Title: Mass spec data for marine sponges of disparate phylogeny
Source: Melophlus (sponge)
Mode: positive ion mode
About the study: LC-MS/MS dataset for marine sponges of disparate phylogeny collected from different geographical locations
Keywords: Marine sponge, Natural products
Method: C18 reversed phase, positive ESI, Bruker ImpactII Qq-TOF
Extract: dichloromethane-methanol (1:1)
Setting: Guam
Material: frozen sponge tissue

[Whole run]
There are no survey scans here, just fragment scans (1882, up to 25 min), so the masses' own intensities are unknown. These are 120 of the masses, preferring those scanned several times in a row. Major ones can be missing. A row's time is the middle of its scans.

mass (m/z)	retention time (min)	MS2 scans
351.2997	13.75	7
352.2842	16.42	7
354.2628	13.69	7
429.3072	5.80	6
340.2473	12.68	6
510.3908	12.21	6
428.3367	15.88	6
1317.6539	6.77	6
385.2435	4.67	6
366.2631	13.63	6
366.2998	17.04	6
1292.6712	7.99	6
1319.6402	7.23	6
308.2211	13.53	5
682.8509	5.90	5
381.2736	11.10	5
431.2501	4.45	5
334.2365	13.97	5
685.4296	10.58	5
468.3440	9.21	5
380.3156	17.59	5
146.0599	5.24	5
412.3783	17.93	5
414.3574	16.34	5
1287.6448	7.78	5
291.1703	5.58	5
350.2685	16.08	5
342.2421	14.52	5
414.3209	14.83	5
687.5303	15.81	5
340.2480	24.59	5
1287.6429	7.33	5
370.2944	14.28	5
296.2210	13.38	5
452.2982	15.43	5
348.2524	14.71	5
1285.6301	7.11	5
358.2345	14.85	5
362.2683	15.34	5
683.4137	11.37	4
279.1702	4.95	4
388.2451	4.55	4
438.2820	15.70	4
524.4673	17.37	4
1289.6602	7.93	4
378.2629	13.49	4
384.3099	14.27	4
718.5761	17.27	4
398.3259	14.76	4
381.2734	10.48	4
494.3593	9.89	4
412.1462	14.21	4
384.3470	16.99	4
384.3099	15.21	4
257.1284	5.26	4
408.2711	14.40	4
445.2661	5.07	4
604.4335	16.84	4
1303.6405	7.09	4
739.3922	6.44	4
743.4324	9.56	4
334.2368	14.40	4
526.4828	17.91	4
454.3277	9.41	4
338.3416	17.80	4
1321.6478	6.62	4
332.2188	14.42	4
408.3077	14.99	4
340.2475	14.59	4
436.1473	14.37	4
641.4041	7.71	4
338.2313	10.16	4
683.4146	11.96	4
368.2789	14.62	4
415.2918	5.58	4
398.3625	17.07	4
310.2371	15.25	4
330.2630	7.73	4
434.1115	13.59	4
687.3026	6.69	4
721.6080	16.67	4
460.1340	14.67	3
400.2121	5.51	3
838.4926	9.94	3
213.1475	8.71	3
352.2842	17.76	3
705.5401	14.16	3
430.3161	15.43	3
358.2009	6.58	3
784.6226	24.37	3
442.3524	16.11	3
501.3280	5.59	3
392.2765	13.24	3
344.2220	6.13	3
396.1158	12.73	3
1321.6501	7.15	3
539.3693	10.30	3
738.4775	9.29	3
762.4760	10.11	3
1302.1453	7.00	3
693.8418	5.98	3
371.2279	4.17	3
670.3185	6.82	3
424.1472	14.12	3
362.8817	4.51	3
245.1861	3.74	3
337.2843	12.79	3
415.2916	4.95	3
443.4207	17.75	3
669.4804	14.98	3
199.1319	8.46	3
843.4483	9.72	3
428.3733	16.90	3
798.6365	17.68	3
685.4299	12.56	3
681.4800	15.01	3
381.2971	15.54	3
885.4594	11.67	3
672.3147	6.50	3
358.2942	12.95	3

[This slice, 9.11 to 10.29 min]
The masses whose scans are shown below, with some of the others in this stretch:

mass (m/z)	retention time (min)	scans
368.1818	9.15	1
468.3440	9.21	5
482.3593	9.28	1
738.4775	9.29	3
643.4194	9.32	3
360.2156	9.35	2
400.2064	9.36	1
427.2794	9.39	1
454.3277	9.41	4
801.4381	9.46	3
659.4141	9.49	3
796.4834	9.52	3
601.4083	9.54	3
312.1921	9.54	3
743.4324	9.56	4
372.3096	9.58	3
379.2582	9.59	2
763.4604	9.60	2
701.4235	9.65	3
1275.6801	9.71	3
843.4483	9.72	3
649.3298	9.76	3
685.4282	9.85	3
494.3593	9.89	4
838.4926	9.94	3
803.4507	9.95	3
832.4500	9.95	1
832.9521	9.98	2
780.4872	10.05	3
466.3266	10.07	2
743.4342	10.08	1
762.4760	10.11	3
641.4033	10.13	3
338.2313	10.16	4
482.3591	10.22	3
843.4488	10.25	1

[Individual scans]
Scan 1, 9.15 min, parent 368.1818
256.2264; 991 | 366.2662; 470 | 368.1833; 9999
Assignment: Composition C20H27NNaO4+; not identified further. This ion alone may not settle the call.

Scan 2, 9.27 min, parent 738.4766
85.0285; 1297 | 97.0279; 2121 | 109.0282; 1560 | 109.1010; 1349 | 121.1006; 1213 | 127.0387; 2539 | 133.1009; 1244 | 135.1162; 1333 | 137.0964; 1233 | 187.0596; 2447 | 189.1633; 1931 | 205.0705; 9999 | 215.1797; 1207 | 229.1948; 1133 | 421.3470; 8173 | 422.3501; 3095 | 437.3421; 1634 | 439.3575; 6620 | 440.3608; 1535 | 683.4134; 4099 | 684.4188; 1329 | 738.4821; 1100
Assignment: Likely formula C40H64O11 ([M+NH4]+, ion C40H68NO11+).
Fragment ions: 85.0285 = C4H5O2+; 97.0279 = C5H5O2+; 109.0282 = C6H5O2+; 109.1010 = C8H13+; 121.1006 = C9H13+; 127.0387 = C6H7O3+; 133.1009 = C10H13+; 135.1162 = C10H15+; 137.0964 = C9H13O+; 187.0596 = C8H11O5+; 189.1633 = C14H21+; 205.0705 = C8H13O6+; 215.1797 = C16H23+; 229.1948 = C17H25+; 421.3470 = C30H45O+; 437.3421 = C30H45O2+; 439.3575 = C30H47O2+; 738.4821 = precursor

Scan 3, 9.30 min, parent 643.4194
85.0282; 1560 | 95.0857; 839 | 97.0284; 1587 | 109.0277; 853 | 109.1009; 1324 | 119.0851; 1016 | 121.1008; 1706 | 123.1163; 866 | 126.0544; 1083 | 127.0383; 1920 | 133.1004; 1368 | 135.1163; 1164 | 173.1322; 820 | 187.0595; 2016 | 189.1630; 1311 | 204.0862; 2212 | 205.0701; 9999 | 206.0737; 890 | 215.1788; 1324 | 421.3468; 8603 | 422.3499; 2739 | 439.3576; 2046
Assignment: Composition C38H59O8+; not identified further.
Fragment ions: 85.0282 = C4H5O2+; 95.0857 = C7H11+; 97.0284 = C5H5O2+; 109.0277 = C6H5O2+; 109.1009 = C8H13+; 119.0851 = C9H11+; 121.1008 = C9H13+; 123.1163 = C9H15+; 127.0383 = C6H7O3+; 133.1004 = C10H13+; 135.1163 = C10H15+; 173.1322 = C13H17+; 187.0595 = C8H11O5+; 189.1630 = C14H21+; 205.0701 = C8H13O6+; 215.1788 = C16H23+; 421.3468 = C30H45O+; 439.3576 = C30H47O2+

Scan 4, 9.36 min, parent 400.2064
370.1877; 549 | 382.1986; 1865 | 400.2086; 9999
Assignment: Best ion formula, uncertain: C21H31NNaO5+. This ion alone may not settle the call.
Fragment ions: 382.1986 = C21H29NNaO4+ (loss of H2O); 400.2086 = precursor

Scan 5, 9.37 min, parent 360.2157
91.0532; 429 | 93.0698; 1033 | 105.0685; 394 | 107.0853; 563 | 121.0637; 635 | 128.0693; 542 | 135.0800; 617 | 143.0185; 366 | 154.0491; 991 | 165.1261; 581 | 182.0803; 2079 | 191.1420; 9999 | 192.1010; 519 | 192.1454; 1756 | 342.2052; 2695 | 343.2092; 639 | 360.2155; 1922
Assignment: Composition C21H30NO4+; not identified further.
Fragment ions: 91.0532 = C7H7+; 93.0698 = C7H9+; 107.0853 = C8H11+; 121.0637 = C8H9O+; 128.0693 = C6H10NO2+; 135.0800 = C9H11O+; 154.0491 = C7H8NO3+; 165.1261 = C11H17O+ (loss of C10H13NO3); 182.0803 = C9H12NO3+ (loss of C12H18O); 191.1420 = C13H19O+ (loss of C8H11NO3); 192.1010 = C11H14NO2+ (loss of C10H16O2); 342.2052 = C21H28NO3+ (loss of H2O); 360.2155 = precursor

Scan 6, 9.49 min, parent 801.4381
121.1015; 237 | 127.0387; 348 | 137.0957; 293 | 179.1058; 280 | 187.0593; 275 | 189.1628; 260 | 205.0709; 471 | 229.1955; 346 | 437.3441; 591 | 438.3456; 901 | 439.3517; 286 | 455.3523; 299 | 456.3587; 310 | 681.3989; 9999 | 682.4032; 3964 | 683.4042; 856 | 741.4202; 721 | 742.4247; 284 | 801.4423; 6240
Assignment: Likely formula C42H66O13 ([M+Na]+, ion C42H66NaO13+).
Fragment ions: 205.0709 = C8H13O6+; 437.3441 = C23H49O7+; 801.4423 = precursor

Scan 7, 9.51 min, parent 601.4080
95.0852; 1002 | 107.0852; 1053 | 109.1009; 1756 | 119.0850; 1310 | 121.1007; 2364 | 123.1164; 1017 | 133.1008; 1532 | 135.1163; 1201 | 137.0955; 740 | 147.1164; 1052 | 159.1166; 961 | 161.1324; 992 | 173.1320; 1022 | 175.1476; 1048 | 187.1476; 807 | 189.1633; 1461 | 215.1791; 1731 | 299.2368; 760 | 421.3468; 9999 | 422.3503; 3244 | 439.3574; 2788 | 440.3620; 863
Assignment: Composition C36H57O7+; not identified further.
Fragment ions: 95.0852 = C7H11+; 107.0852 = C8H11+; 109.1009 = C8H13+; 119.0850 = C9H11+; 121.1007 = C9H13+; 123.1164 = C9H15+; 133.1008 = C10H13+; 135.1163 = C10H15+; 137.0955 = C9H13O+; 147.1164 = C11H15+; 159.1166 = C12H15+; 161.1324 = C12H17+; 173.1320 = C13H17+; 175.1476 = C13H19+; 187.1476 = C14H19+; 189.1633 = C14H21+; 215.1791 = C16H23+; 299.2368 = C21H31O+; 421.3468 = C30H45O+ (loss of C6H12O6); 439.3574 = C30H47O2+ (loss of C6H10O5)

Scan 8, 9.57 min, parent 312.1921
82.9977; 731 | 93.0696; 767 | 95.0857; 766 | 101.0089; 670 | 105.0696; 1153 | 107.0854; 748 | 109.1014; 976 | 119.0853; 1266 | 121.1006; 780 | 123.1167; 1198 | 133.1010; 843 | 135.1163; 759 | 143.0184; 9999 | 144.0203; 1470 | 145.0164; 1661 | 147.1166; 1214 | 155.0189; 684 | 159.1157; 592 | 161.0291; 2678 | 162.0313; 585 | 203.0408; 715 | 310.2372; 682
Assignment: Small ions: 147.1166 C11H15+, 135.1163 C10H15+, 133.1010 C10H13+, 123.1167 C9H15+, 121.1006 C9H13+, 119.0853 C9H11+, 109.1014 C8H13+, 107.0854 C8H11+, 105.0696 C8H9+, 95.0857 C7H11+, 93.0696 C7H9+.

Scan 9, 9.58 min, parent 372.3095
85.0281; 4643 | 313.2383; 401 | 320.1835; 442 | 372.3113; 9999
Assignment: Composition C21H42NO4+; not identified further. Class: Fatty Acyls.
Fragment ions: 85.0281 = C4H5O2+; 313.2383 = C18H33O4+ (loss of C3H9N); 372.3113 = precursor

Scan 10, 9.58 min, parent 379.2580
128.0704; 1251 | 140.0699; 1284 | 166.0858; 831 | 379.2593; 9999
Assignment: Likely formula C21H34N2O4 ([M+H]+, ion C21H35N2O4+).
Fragment ions: 128.0704 = C6H10NO2+; 140.0699 = C7H10NO2+; 166.0858 = C9H12NO2+; 379.2593 = precursor

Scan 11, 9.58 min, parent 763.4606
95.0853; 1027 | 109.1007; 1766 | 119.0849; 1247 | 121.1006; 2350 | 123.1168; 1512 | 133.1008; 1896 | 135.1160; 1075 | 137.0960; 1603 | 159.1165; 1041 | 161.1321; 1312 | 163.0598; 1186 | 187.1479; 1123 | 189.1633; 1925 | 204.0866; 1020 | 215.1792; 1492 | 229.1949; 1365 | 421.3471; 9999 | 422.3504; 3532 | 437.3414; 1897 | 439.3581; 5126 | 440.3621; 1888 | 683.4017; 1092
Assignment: Composition C42H67O12+; not identified further.
Fragment ions: 95.0853 = C7H11+; 109.1007 = C8H13+; 119.0849 = C9H11+; 121.1006 = C9H13+; 123.1168 = C9H15+; 133.1008 = C10H13+; 135.1160 = C10H15+; 137.0960 = C9H13O+; 159.1165 = C12H15+; 161.1321 = C12H17+; 163.0598 = C6H11O5+; 187.1479 = C14H19+; 189.1633 = C14H21+; 215.1792 = C16H23+; 229.1949 = C17H25+; 421.3471 = C30H45O+; 437.3414 = C30H45O2+; 439.3581 = C30H47O2+; 683.4017 = C36H59O12+ (loss of C6H8)

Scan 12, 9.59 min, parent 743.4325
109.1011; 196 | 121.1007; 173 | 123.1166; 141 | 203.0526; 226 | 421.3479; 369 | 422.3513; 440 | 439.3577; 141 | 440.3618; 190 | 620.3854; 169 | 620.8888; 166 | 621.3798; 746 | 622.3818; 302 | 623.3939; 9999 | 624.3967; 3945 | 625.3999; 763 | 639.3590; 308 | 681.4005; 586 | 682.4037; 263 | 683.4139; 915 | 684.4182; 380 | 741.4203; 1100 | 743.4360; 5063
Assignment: Likely formula C40H64O11 ([M+Na]+, ion C40H64NaO11+).
Fragment ions: 621.3798 = C38H53O7+; 743.4360 = precursor

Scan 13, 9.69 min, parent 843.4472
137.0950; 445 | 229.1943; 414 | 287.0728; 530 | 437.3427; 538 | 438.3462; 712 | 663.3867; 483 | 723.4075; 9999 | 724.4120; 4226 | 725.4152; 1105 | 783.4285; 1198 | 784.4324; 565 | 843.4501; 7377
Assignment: Likely formula C44H68O14 ([M+Na]+, ion C44H68NaO14+). Class: Prenol lipids.
Fragment ions: 137.0950 = C9H13O+; 229.1943 = C17H25+; 287.0728 = C10H16NaO8+; 437.3427 = C30H45O2+; 663.3867 = C38H56NaO8+ (loss of C6H12O6); 843.4501 = precursor
Ranked candidates for C44H68O14 [M+Na]+: pouoside D, CC(=O)OC(C=C(C)C(CC1C(C)=CCC(=O)C1(C)C)OC(C)=O)CC=C(C)CCC1C(C)(OC(C)=O)CCC(OC2OC(CO)C(O)C(O)C2OC(C)=O)C1(C)C (13%); something else (87%)

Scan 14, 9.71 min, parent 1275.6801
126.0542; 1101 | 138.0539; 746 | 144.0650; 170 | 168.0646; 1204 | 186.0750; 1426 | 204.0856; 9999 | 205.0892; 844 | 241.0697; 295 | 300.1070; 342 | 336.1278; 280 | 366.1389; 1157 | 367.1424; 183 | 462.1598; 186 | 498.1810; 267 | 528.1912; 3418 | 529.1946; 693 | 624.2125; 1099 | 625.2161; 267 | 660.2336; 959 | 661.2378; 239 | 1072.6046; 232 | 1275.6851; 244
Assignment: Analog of Sarasinoside A1 (CC(=O)NC1C(OC2COC(OC3CCC4(C)C5=C(CCC4C3(C)C)C3CCC(C(C)CC(=O)C=C(C)C)C3(C)CC5)C(OC3OC(COC4OC(CO)C(O)C(O)C4OC4OC(CO)C(O)C(O)C4O)C(O)C(O)C3NC(C)=O)C2O)OC(CO)C(O)C1O); mass difference -13.9793, +H2 -O. That gives C62H102N2O25 ([M+H]+). Suggests a carbonyl reduced to CH2.
Fragment ions: 126.0542 = C6H8NO2+; 138.0539 = C7H8NO2+; 144.0650 = C6H10NO3+; 168.0646 = C8H10NO3+; 186.0750 = C8H12NO4+; 204.0856 = C8H14NO5+; 241.0697 = C11H13O6+; 300.1070 = C13H18NO7+; 336.1278 = C13H22NO9+; 366.1389 = C14H24NO10+; 462.1598 = C19H28NO12+; 1072.6046 = C54H90NO20+; 1275.6851 = precursor

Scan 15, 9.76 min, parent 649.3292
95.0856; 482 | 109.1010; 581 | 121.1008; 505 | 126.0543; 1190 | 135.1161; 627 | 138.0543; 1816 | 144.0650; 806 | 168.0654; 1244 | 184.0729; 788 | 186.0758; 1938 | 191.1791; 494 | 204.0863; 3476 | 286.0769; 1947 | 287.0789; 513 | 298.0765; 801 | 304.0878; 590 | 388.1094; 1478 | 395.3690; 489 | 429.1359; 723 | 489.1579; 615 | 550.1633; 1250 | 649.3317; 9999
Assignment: Small ions: 144.0650 C6H10NO3+, 135.1161 C10H15+, 121.1008 C9H13+, 109.1010 C8H13+, 95.0856 C7H11+.

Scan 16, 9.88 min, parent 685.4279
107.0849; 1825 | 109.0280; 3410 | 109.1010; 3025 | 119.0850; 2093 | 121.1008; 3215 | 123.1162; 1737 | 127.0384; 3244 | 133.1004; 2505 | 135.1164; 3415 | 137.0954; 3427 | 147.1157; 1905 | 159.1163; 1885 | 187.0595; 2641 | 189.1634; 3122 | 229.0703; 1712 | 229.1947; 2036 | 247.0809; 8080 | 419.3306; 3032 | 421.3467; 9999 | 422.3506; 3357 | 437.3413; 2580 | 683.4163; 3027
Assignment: Composition C40H61O9+; not identified further.
Fragment ions: 107.0849 = C8H11+; 109.0280 = C6H5O2+; 109.1010 = C8H13+; 119.0850 = C9H11+; 121.1008 = C9H13+; 123.1162 = C9H15+; 127.0384 = C6H7O3+; 133.1004 = C10H13+; 135.1164 = C10H15+; 137.0954 = C9H13O+; 147.1157 = C11H15+; 159.1163 = C12H15+; 187.0595 = C8H11O5+; 189.1634 = C14H21+; 229.0703 = C10H13O6+; 229.1947 = C17H25+; 247.0809 = C10H15O7+; 419.3306 = C30H43O+; 421.3467 = C30H45O+; 437.3413 = C30H45O2+

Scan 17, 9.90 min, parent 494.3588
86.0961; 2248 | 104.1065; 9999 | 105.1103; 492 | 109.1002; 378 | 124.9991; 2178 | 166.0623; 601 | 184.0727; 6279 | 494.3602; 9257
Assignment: [M+H]+ of LPC O-17:1, C25H52NO6P.
Fragment ions: 86.0961 = C5H12N+; 104.1065 = C5H14NO+; 124.9991 = C2H6O4P+; 166.0623 = C5H13NO3P+; 184.0727 = C5H15NO4P+; 494.3602 = precursor

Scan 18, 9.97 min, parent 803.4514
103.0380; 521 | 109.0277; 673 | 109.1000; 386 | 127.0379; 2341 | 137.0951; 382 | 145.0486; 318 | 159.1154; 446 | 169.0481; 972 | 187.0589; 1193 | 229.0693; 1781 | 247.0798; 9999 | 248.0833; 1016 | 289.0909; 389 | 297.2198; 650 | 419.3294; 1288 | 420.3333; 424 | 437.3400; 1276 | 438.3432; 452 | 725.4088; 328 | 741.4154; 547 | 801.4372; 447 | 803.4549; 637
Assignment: Composition C44H67O13+; not identified further.
Fragment ions: 103.0380 = C4H7O3+; 109.0277 = C6H5O2+; 127.0379 = C6H7O3+; 159.1154 = C12H15+; 169.0481 = C8H9O4+; 187.0589 = C8H11O5+; 229.0693 = C10H13O6+; 247.0798 = C10H15O7+; 297.2198 = C21H29O+; 419.3294 = C30H43O+; 437.3400 = C30H45O2+; 741.4154 = C42H61O11+ (loss of C2H6O2); 803.4549 = precursor

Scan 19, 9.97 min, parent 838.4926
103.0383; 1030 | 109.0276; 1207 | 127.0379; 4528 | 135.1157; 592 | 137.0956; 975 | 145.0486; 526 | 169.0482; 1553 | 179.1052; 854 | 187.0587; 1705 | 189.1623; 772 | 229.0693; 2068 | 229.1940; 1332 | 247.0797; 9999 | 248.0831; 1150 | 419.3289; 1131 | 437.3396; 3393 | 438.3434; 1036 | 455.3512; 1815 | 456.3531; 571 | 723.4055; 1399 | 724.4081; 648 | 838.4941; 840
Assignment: Likely formula C44H68O14 ([M+NH4]+, ion C44H72NO14+). Class: Prenol lipids.
Fragment ions: 103.0383 = C4H7O3+; 109.0276 = C6H5O2+; 127.0379 = C6H7O3+; 135.1157 = C10H15+; 137.0956 = C9H13O+; 145.0486 = C6H9O4+; 169.0482 = C8H9O4+; 179.1052 = C11H15O2+; 187.0587 = C8H11O5+; 189.1623 = C14H21+; 229.0693 = C10H13O6+; 229.1940 = C17H25+; 247.0797 = C10H15O7+; 419.3289 = C30H43O+; 437.3396 = C30H45O2+; 455.3512 = C30H47O3+; 723.4055 = C42H59O10+; 838.4941 = precursor

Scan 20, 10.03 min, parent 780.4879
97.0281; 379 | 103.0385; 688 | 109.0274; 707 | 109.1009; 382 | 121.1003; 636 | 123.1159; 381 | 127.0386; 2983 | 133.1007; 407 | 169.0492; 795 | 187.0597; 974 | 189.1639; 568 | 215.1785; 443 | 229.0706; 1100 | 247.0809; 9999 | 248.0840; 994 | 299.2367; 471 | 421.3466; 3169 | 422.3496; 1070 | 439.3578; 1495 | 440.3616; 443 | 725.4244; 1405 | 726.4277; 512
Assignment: Likely formula C42H66O12 ([M+NH4]+, ion C42H70NO12+). Class: Prenol lipids.
Fragment ions: 103.0385 = C4H7O3+; 109.0274 = C6H5O2+; 121.1003 = C9H13+; 127.0386 = C6H7O3+; 133.1007 = C10H13+; 169.0492 = C8H9O4+; 187.0597 = C8H11O5+; 189.1639 = C14H21+; 215.1785 = C16H23+; 229.0706 = C10H13O6+; 247.0809 = C10H15O7+; 299.2367 = C21H31O+; 421.3466 = C30H45O+; 439.3578 = C30H47O2+

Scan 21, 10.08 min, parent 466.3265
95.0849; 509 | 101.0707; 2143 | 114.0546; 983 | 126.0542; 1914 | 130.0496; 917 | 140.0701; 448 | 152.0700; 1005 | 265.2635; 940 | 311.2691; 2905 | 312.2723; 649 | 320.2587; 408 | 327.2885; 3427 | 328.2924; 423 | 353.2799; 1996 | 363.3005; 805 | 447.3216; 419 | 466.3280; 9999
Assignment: Small ions: 130.0496 C5H8NO3+, 114.0546 C5H8NO2+, 101.0707 C4H9N2O+, 95.0849 C7H11+. Candidate ion formulas, none certain: C25H44N3O5+, score 0.49.

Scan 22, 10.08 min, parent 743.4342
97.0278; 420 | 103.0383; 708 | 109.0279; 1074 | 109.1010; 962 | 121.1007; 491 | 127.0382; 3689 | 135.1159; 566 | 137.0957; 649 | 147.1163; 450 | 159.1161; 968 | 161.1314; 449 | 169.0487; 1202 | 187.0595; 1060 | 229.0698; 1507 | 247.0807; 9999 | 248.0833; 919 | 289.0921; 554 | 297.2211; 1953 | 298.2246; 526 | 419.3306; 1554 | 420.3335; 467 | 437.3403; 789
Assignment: Composition C42H63O11+; not identified further.
Fragment ions: 97.0278 = C5H5O2+; 103.0383 = C4H7O3+; 109.0279 = C6H5O2+; 109.1010 = C8H13+; 121.1007 = C9H13+; 127.0382 = C6H7O3+; 135.1159 = C10H15+; 137.0957 = C9H13O+; 147.1163 = C11H15+; 159.1161 = C12H15+; 161.1314 = C12H17+; 169.0487 = C8H9O4+; 187.0595 = C8H11O5+; 229.0698 = C10H13O6+; 247.0807 = C10H15O7+; 289.0921 = C12H17O8+; 297.2211 = C21H29O+; 419.3306 = C30H43O+; 437.3403 = C30H45O2+

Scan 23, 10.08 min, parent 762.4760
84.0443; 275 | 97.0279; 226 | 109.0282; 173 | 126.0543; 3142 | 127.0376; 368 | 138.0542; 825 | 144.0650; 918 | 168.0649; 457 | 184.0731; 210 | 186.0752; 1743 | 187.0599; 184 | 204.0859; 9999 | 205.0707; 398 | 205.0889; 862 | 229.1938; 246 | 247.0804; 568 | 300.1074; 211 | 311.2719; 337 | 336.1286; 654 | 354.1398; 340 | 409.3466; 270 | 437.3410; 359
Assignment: Best ion formula, uncertain: C42H68NO11+.
Fragment ions: 126.0543 = C6H8NO2+; 138.0542 = C7H8NO2+; 144.0650 = C6H10NO3+; 168.0649 = C8H10NO3+; 186.0752 = C8H12NO4+; 204.0859 = C8H14NO5+; 247.0804 = C10H15O7+; 336.1286 = C13H22NO9+

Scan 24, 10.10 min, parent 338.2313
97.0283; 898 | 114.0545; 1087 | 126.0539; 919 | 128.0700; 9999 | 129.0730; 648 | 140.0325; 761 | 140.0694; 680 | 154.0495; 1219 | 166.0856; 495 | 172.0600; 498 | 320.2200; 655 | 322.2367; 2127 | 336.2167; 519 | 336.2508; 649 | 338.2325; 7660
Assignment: Composition C19H32NO4+; not identified further.
Fragment ions: 97.0283 = C5H5O2+; 114.0545 = C5H8NO2+; 126.0539 = C6H8NO2+; 128.0700 = C6H10NO2+; 140.0694 = C7H10NO2+ (loss of C12H22O2); 154.0495 = C7H8NO3+ (loss of C12H24O); 166.0856 = C9H12NO2+ (loss of C10H20O2); 172.0600 = C7H10NO4+ (loss of C12H22); 320.2200 = C19H30NO3+ (loss of H2O); 338.2325 = precursor

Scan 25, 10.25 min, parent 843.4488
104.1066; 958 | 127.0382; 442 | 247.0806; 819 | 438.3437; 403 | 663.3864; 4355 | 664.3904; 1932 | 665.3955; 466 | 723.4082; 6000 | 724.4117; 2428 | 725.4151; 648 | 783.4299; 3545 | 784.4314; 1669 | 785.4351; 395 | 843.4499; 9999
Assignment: Likely formula C44H68O14 ([M+Na]+, ion C44H68NaO14+). Class: Prenol lipids.
Fragment ions: 127.0382 = C6H7O3+; 247.0806 = C10H15O7+; 663.3864 = C38H56NaO8+ (loss of C6H12O6); 843.4499 = precursor
Ranked candidates for C44H68O14 [M+Na]+: pouoside D, CC(=O)OC(C=C(C)C(CC1C(C)=CCC(=O)C1(C)C)OC(C)=O)CC=C(C)CCC1C(C)(OC(C)=O)CCC(OC2OC(CO)C(O)C(O)C2OC(C)=O)C1(C)C (13%); something else (87%)

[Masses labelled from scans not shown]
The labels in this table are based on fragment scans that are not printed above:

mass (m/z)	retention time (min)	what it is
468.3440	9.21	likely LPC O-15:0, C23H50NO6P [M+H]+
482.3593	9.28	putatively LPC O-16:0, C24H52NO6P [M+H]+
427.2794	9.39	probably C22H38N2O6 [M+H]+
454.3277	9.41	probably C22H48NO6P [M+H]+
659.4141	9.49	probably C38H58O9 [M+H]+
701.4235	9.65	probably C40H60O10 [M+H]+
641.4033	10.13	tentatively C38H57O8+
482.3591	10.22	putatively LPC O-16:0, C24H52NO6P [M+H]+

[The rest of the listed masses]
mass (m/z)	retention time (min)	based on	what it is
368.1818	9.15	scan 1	probably C20H27NNaO4+
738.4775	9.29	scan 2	probably C40H64O11 [M+NH4]+
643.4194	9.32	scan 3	C38H59O8+
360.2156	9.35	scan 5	C21H30NO4+
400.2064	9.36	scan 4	tentatively C21H31NNaO5+
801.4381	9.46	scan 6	probably C42H66O13 [M+Na]+
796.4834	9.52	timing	probably [M+NH4]+ of the molecule that gives 801.4381 (C42H66O13)
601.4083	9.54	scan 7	C36H57O7+
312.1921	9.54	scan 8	no label
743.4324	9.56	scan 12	probably C40H64O11 [M+Na]+
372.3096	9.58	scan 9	C21H42NO4+
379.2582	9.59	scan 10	probably C21H34N2O4 [M+H]+
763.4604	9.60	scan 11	C42H67O12+
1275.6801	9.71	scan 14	probably C62H102N2O25 [M+H]+
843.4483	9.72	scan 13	probably C44H68O14 [M+Na]+
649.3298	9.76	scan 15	no label
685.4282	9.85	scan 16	C40H61O9+
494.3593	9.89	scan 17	LPC O-17:1, C25H52NO6P [M+H]+
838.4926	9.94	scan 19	probably C44H68O14 [M+NH4]+
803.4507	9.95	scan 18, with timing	probably [M+H-H2O]+ of the molecule that gives 838.4926 (C44H68O14)
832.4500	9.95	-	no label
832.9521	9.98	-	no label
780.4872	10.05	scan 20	probably C42H66O12 [M+NH4]+
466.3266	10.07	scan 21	no label
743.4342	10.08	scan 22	C42H63O11+
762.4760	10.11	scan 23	tentatively C42H68NO11+
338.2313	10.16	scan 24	C19H32NO4+
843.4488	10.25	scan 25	probably C44H68O14 [M+Na]+

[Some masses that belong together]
- At 9.46 min, 2 masses probably come from one molecule, C42H66O13: 801.4381 [M+Na]+ and 796.4834 [M+NH4]+.
- At 9.94 min, 2 masses probably come from one molecule, C44H68O14: 838.4926 [M+NH4]+ and 803.4507 [M+H-H2O]+.